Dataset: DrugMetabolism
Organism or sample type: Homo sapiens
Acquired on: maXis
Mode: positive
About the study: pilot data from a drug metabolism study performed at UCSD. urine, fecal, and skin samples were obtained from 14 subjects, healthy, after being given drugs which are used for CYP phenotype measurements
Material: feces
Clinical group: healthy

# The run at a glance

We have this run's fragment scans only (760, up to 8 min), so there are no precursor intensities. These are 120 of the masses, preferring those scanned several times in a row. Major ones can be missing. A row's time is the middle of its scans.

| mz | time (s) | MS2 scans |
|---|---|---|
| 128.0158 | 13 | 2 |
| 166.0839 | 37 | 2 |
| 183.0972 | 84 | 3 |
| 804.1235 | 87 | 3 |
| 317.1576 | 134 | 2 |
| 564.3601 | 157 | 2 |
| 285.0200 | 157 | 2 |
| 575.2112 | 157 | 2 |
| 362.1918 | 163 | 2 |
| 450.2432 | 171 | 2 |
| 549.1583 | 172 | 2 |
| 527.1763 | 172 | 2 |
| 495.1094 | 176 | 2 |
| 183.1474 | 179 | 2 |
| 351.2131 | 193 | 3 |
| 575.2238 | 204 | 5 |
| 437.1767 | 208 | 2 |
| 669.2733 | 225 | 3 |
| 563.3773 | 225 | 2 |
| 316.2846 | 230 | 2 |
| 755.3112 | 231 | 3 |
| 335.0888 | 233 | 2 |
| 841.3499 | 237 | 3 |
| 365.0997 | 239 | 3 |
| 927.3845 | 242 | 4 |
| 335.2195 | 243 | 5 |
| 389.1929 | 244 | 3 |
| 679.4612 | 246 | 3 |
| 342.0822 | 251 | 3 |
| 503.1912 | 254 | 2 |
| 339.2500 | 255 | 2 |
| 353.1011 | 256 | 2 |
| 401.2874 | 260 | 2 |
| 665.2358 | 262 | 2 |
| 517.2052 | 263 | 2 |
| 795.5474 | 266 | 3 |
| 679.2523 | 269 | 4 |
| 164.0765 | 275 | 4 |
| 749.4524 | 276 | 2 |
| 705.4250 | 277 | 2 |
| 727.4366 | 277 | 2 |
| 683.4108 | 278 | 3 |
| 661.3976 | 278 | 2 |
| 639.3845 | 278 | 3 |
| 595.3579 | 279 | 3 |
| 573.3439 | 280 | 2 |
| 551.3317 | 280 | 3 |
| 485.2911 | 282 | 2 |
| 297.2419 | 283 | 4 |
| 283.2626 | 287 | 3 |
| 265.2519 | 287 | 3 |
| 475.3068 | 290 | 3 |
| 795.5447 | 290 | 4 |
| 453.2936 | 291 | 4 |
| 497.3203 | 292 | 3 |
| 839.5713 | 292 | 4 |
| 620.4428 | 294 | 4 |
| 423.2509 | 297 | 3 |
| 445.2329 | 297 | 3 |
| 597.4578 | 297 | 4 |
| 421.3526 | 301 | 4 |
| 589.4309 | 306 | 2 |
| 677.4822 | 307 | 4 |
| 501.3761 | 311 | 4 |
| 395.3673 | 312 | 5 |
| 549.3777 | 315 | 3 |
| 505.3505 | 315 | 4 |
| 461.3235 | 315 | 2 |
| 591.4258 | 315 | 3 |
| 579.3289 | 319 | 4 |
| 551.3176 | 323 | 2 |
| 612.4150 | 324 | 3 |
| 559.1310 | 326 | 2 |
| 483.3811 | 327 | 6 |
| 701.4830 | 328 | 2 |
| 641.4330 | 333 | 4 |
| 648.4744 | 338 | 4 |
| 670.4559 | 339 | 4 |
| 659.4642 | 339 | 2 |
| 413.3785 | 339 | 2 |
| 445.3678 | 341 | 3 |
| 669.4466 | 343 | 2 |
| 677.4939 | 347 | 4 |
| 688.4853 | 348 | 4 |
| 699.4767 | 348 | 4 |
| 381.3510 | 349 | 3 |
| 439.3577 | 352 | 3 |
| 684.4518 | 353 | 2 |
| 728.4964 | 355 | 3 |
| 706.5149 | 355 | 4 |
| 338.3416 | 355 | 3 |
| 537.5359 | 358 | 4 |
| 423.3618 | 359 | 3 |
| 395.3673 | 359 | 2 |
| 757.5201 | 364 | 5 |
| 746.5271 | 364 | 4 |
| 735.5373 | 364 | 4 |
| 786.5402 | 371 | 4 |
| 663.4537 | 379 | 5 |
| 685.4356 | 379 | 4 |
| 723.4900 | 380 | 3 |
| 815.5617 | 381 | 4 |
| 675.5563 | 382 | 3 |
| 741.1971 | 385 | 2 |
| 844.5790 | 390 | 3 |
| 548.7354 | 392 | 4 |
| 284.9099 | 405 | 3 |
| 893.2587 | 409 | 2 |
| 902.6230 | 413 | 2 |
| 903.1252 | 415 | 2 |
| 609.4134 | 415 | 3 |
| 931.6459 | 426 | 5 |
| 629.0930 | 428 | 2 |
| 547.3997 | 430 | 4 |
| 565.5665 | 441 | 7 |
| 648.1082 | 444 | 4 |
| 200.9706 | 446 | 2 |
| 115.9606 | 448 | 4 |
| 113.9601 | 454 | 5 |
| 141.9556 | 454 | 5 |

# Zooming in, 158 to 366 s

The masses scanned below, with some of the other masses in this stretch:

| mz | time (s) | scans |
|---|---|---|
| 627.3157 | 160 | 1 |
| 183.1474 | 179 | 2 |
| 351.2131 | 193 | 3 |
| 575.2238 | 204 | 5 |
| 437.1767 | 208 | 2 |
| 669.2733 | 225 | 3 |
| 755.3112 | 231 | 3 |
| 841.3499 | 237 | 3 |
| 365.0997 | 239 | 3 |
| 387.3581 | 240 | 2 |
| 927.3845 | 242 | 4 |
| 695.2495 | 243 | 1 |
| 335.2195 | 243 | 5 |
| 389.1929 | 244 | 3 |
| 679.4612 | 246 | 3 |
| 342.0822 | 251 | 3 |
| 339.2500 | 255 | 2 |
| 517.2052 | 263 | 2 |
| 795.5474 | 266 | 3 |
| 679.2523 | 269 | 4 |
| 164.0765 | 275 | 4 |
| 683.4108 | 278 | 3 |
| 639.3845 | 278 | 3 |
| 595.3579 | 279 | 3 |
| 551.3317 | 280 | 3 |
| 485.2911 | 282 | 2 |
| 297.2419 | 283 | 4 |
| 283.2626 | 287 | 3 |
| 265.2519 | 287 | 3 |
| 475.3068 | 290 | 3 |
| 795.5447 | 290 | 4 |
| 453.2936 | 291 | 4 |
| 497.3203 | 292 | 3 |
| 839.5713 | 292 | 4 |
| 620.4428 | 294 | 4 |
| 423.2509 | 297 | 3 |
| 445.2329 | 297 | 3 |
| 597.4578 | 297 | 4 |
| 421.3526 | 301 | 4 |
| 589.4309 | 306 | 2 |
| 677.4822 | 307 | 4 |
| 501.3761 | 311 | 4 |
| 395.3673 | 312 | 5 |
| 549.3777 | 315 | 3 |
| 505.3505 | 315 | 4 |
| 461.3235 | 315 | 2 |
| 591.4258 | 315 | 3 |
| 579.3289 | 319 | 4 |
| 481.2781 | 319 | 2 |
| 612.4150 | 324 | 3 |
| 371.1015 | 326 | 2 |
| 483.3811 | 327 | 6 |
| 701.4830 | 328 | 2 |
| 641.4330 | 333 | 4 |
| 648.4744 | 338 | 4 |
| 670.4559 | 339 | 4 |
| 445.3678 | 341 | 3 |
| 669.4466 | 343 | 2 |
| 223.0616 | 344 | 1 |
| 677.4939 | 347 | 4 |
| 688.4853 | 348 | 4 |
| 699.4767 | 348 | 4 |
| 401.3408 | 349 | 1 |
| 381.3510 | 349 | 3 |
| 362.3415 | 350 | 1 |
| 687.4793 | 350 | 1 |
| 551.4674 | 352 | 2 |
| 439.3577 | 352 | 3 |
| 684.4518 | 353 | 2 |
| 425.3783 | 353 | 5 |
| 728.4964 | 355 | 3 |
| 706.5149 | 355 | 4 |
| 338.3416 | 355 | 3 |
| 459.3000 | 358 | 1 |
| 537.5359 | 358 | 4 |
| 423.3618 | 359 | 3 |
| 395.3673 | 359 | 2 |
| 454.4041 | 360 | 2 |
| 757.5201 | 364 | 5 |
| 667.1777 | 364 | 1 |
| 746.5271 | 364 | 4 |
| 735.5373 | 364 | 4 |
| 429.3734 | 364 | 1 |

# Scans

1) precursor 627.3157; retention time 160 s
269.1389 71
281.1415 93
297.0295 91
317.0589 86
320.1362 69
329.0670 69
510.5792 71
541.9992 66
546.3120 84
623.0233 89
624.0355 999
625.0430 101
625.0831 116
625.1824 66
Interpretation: Ion formula probably C31H43N6O8+. This spectrum alone may not be enough to confirm it. Much of the strong signal is not assigned to this ion.

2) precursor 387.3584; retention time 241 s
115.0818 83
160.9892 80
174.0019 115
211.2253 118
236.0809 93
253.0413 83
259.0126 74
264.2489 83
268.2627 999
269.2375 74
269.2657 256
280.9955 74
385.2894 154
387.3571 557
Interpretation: [M]+ of C22H47N2O3; probably CCCCCCCCCCCCCC(=O)NCCC[N+](C)(C)CC(O)CO or a near isomer. Likely class: Fatty Acyls. This scan alone may not settle the call.
Peaks:
- 268.2627 C17H34NO+
- 387.3571 C22H47N2O3+ precursor

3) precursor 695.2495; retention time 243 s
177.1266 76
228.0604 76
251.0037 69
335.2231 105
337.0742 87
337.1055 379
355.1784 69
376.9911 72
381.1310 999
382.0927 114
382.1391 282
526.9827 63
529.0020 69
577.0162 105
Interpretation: Ranked ion formulas (unconfirmed): C28H43N2O18+, score 0.09.

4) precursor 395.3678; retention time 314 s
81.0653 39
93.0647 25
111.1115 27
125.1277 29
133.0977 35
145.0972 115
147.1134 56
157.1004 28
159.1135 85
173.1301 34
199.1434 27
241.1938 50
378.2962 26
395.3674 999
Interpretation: Ion formula probably C29H47+.

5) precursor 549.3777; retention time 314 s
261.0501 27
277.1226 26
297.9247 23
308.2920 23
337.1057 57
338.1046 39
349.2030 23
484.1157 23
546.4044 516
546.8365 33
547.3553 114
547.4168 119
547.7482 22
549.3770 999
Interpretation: Ion formula probably C32H53O7+. This scan alone may not settle the call.

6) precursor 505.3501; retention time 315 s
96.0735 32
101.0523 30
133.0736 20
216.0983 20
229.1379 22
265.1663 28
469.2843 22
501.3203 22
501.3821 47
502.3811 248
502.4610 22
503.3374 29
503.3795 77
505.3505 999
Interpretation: Ion formula probably C28H50NaO6+. Another ion of the same compound would help confirm this.

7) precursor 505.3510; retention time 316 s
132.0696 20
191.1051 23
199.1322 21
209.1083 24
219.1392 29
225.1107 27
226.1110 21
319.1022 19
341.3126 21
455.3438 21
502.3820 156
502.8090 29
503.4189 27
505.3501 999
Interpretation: Ion formula probably C28H50NaO6+. Another ion of the same compound would help confirm this.

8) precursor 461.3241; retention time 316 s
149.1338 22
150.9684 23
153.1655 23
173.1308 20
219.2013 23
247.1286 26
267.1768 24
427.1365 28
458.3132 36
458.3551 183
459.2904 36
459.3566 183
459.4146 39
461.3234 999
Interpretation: Ion formula probably C28H45O5+. This scan alone may not settle the call.

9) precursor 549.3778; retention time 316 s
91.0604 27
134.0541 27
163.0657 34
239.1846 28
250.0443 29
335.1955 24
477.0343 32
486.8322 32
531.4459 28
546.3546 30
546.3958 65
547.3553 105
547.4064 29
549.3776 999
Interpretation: Ion formula probably C32H53O7+. This scan alone may not settle the call.

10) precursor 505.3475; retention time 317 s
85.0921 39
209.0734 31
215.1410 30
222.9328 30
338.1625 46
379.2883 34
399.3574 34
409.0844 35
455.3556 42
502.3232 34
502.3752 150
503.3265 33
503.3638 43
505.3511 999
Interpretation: Ion formula probably C28H50NaO6+. Another ion of the same compound would help confirm this.

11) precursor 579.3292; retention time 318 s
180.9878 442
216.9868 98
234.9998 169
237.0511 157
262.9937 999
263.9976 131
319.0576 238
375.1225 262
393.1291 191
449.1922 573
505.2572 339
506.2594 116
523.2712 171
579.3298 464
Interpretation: Ion formula probably C28H52O10P+.
Peaks:
- 180.9878 C4H6O6P+
- 216.9868 C7H6O6P+
- 393.1291 C16H26O9P+
- 449.1922 C20H34O9P+
- 505.2572 C24H42O9P+ loss of C4H10O
- 579.3298 C28H52O10P+ precursor

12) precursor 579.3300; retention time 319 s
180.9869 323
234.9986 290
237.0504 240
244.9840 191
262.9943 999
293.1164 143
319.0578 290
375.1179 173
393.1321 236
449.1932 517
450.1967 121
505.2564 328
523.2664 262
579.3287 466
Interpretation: Ion formula probably C28H52O10P+.
Peaks:
- 234.9986 C7H8O7P+
- 237.0504 C8H14O6P+
- 244.9840 C8H6O7P+
- 393.1321 C16H26O9P+
- 449.1932 C20H34O9P+
- 505.2564 C24H42O9P+ loss of C4H10O
- 523.2664 C24H44O10P+ loss of C4H8
- 579.3287 C28H52O10P+ precursor

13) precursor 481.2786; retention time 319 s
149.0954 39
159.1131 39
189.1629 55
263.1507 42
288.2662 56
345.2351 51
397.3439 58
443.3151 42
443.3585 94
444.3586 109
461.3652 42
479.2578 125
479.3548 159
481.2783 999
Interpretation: Ion formula probably C26H41O8+. This spectrum alone may not be enough to confirm it.

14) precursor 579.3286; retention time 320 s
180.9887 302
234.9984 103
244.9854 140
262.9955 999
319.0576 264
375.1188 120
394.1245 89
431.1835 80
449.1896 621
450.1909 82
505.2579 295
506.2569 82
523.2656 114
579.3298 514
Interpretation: Ion formula probably C28H52O10P+. Another ion of the same compound would help confirm this.
Peaks:
- 180.9887 C4H6O6P+
- 234.9984 C7H8O7P+
- 244.9854 C8H6O7P+
- 449.1896 C20H34O9P+
- 505.2579 C24H42O9P+ loss of C4H10O
- 523.2656 C24H44O10P+ loss of C4H8
- 579.3298 C28H52O10P+ precursor

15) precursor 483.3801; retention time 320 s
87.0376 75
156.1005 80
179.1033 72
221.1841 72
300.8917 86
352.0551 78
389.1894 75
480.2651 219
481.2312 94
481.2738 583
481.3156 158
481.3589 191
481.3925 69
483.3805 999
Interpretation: Ion formula probably C30H52NaO3+. This scan alone may not settle the call. Much of the strong signal is not assigned to this ion.

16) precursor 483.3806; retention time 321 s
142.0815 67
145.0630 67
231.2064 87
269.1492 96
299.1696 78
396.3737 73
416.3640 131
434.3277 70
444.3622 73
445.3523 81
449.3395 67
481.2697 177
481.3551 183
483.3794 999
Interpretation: Ion formula probably C30H52NaO3+. This scan alone may not settle the call.

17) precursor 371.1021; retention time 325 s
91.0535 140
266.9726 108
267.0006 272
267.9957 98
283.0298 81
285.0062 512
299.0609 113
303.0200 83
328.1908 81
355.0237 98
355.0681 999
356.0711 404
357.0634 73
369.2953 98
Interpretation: Likely siloxane background ion.

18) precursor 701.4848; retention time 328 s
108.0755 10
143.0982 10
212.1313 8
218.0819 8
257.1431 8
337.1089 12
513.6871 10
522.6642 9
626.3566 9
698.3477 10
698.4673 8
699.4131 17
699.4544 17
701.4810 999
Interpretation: Ion formula probably C36H70NaO11+. This scan alone may not settle the call.

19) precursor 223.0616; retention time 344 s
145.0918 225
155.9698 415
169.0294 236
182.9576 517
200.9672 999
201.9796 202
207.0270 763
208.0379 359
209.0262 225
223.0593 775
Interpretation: Likely iron adduct ion: FeC8H18NONa+.

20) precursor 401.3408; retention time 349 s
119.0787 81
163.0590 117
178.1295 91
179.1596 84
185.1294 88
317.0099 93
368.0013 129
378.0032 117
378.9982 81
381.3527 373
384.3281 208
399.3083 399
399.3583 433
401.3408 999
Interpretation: Ion formula probably C27H45O2+. This scan alone may not settle the call. Much of the strong signal is not assigned to this ion.

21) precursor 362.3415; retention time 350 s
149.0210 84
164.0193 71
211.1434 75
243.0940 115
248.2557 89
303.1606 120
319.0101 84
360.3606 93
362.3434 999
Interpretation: Ion formula C24H44NO+; adduct and structure open. This scan alone may not settle the call.

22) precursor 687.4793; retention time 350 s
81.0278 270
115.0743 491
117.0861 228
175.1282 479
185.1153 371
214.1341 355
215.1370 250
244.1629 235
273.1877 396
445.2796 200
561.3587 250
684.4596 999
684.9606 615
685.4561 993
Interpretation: No annotation.

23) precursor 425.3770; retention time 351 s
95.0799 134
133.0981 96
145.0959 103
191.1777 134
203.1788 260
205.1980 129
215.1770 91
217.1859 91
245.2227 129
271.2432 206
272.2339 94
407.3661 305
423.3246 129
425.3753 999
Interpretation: Ion formula C30H49O+; adduct and structure open.

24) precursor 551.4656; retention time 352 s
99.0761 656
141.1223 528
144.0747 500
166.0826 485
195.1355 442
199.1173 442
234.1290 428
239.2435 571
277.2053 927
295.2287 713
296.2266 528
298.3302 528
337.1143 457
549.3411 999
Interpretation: Ion formula probably C34H63O5+. This scan alone may not settle the call.

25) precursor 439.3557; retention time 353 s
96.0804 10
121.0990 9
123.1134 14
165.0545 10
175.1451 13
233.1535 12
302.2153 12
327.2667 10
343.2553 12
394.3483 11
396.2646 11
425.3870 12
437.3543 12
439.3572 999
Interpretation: Ion formula probably C30H47O2+.

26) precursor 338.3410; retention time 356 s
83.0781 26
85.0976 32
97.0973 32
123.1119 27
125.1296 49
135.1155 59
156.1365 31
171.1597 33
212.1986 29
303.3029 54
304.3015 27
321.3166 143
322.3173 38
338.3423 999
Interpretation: Probably FA 22:1 amide, C22H43NO, as [M+H]+.
Peaks:
- 135.1155 C10H15+
- 156.1365 C9H18NO+
- 212.1986 C13H26NO+
- 303.3029 C22H39+ loss of H2O + NH3
- 304.3015 C21H38N+
- 321.3166 C22H41O+ loss of NH3
- 338.3423 C22H44NO+ precursor

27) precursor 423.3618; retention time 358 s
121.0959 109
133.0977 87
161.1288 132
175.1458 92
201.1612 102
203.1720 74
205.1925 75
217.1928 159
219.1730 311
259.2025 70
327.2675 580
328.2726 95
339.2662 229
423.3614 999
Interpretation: Ion C30H47O+, likely [M+H]+ of C30H46O; structure open.
Peaks:
- 175.1458 C13H19+
- 201.1612 C15H21+
- 205.1925 C15H25+
- 217.1928 C16H25+
- 219.1730 C15H23O+
- 259.2025 C18H27O+
- 327.2675 C23H35O+ loss of C7H12
- 339.2662 C24H35O+ loss of C6H12
- 423.3614 C30H47O+ precursor

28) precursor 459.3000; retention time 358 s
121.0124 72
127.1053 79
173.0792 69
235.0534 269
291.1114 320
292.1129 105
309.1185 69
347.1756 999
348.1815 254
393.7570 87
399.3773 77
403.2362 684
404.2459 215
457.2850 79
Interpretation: [M+H]+ of C28H43O3P; best candidate, uncertain: bis(2,4-ditert-butylphenyl) hydrogen phosphite, CC(C)(C)c1ccc(OP(O)Oc2ccc(C(C)(C)C)cc2C(C)(C)C)c(C(C)(C)C)c1.
Peaks:
- 291.1114 C16H20O3P+
- 347.1756 C20H28O3P+
- 403.2362 C24H36O3P+ loss of C4H8
Ranked candidates for C28H43O3P [M+H]+:
- bis(2,4-ditert-butylphenyl) hydrogen phosphite, CC(C)(C)c1ccc(OP(O)Oc2ccc(C(C)(C)C)cc2C(C)(C)C)c(C(C)(C)C)c1: 0.50
- bis(2,6-ditert-butylphenyl) hydrogen phosphite, CC(C)(C)c1cccc(C(C)(C)C)c1OP(O)Oc1c(C(C)(C)C)cccc1C(C)(C)C: 0.03
- none of these: 0.47

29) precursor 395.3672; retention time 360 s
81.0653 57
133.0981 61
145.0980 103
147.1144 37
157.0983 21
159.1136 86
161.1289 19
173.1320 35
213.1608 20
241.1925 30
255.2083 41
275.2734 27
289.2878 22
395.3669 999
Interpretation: Ion formula C29H47+; adduct and structure open. This scan alone may not settle the call.

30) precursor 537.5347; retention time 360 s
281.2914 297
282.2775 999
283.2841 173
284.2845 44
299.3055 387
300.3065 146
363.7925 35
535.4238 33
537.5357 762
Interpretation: Tentatively N-[2-(hexadecanoylamino)ethyl]hexadecanamide, CCCCCCCCCCCCCCCC(=O)NCCNC(=O)CCCCCCCCCCCCCCC or a related isomer (C34H68N2O2, [M+H]+).
Peaks:
- 281.2914 C18H37N2+
- 282.2775 C18H36NO+
- 299.3055 C18H39N2O+
- 537.5357 C34H69N2O2+ precursor

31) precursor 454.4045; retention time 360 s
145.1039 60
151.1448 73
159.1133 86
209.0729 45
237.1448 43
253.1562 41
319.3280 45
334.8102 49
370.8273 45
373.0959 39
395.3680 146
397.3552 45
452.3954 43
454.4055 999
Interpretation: Ion formula probably C31H52NO+. Another ion of the same compound would help confirm this.

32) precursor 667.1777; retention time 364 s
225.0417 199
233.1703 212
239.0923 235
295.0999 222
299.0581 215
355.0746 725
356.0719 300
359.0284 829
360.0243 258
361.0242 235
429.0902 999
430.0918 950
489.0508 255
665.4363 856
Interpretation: Likely siloxane background ion. This scan alone may not settle the call.

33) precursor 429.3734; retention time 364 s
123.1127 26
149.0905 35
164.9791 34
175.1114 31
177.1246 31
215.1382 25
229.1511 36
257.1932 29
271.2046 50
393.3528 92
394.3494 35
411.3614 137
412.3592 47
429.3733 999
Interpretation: Ion formula probably C29H49O2+.

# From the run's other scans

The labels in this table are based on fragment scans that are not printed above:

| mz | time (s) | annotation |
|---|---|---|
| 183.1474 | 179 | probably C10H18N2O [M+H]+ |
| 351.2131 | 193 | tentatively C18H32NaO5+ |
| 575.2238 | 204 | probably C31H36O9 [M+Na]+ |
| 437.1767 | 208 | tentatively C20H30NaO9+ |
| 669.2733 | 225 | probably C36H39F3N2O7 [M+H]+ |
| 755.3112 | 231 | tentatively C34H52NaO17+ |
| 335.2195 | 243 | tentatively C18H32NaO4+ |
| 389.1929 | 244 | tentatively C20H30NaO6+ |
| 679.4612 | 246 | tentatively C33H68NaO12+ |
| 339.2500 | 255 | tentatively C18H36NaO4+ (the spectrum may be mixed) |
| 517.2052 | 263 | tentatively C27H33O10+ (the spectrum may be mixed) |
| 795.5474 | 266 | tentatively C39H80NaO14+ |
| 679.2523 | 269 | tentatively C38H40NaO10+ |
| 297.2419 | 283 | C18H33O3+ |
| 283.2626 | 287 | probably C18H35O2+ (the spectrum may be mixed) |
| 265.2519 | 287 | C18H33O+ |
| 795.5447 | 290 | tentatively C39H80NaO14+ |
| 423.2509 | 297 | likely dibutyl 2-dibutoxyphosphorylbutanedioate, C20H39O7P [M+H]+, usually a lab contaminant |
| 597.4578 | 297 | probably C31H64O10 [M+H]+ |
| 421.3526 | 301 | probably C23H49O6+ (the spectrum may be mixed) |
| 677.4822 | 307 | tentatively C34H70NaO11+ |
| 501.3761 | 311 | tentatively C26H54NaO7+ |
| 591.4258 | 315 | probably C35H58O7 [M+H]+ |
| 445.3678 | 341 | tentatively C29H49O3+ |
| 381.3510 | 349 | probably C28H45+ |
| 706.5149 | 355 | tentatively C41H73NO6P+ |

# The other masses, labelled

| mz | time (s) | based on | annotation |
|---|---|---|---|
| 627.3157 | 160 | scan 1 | tentatively C31H43N6O8+ (the spectrum may be mixed) |
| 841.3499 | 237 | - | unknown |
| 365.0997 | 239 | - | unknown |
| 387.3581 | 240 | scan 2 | likely CCCCCCCCCCCCCC(=O)NCCC[N+](C)(C)CC(O)CO or an isomer, C22H47N2O3 [M]+, usually a lab contaminant |
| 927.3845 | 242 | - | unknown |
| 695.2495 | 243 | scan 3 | unknown |
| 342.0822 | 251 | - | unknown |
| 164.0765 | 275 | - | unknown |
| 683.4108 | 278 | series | probably an ethoxylated polymer, one of a series 44.026 Da apart in neutral mass |
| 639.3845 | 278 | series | probably an ethoxylated polymer, one of a series 44.026 Da apart in neutral mass |
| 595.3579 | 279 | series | probably an ethoxylated polymer, one of a series 44.026 Da apart in neutral mass |
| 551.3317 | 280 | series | probably an ethoxylated polymer, one of a series 44.026 Da apart in neutral mass |
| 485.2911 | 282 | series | probably an ethoxylated polymer, one of a series 44.026 Da apart in neutral mass |
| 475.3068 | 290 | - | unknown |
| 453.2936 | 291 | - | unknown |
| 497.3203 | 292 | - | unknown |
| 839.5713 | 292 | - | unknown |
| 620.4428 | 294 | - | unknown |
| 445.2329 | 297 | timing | probably [M+Na]+ of the molecule that gives 423.2509 (likely dibutyl 2-dibutoxyphosphorylbutanedioate), usually a lab contaminant |
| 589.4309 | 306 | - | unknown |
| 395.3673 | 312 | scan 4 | tentatively C29H47+ |
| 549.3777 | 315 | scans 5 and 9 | tentatively C32H53O7+ |
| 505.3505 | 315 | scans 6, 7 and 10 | tentatively C28H50NaO6+ |
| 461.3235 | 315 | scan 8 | tentatively C28H45O5+ |
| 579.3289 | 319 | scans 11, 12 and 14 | tentatively C28H52O10P+ |
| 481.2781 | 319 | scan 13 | tentatively C26H41O8+ |
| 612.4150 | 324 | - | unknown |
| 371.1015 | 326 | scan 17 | probably a siloxane background ion |
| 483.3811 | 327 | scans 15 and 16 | tentatively C30H52NaO3+ (the spectrum may be mixed) |
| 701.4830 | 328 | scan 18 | tentatively C36H70NaO11+ |
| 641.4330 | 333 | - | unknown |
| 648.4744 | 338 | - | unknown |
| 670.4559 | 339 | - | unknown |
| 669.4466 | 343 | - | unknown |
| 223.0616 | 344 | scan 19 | probably an iron adduct ion |
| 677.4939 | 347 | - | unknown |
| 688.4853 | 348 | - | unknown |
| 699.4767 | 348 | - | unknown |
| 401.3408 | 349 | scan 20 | tentatively C27H45O2+ (the spectrum may be mixed) |
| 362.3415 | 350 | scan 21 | probably C24H44NO+ |
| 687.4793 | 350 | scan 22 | unknown |
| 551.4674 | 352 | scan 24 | tentatively C34H63O5+ |
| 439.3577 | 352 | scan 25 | tentatively C30H47O2+ |
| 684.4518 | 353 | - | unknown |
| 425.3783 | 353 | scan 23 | probably C30H49O+ |
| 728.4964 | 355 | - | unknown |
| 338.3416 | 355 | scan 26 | likely FA 22:1 amide, C22H43NO [M+H]+, usually a lab contaminant |
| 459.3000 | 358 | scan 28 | tentatively bis(2,4-ditert-butylphenyl) hydrogen phosphite, C28H43O3P [M+H]+, usually a lab contaminant |
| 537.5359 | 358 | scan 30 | tentatively N-[2-(hexadecanoylamino)ethyl]hexadecanamide or an isomer, C34H68N2O2 [M+H]+, usually a lab contaminant |
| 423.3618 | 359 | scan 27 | probably C30H46O [M+H]+ |
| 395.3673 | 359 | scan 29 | probably C29H47+ |
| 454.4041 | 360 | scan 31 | tentatively C31H52NO+ |
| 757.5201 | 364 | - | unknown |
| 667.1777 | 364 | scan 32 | probably a siloxane background ion |
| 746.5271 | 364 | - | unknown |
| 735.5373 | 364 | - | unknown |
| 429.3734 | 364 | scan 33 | tentatively C29H49O2+ |

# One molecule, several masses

- At 297 s, 2 masses probably come from one molecule, likely dibutyl 2-dibutoxyphosphorylbutanedioate (C20H39O7P), usually a lab contaminant: 423.2509 [M+H]+ and 445.2329 [M+Na]+.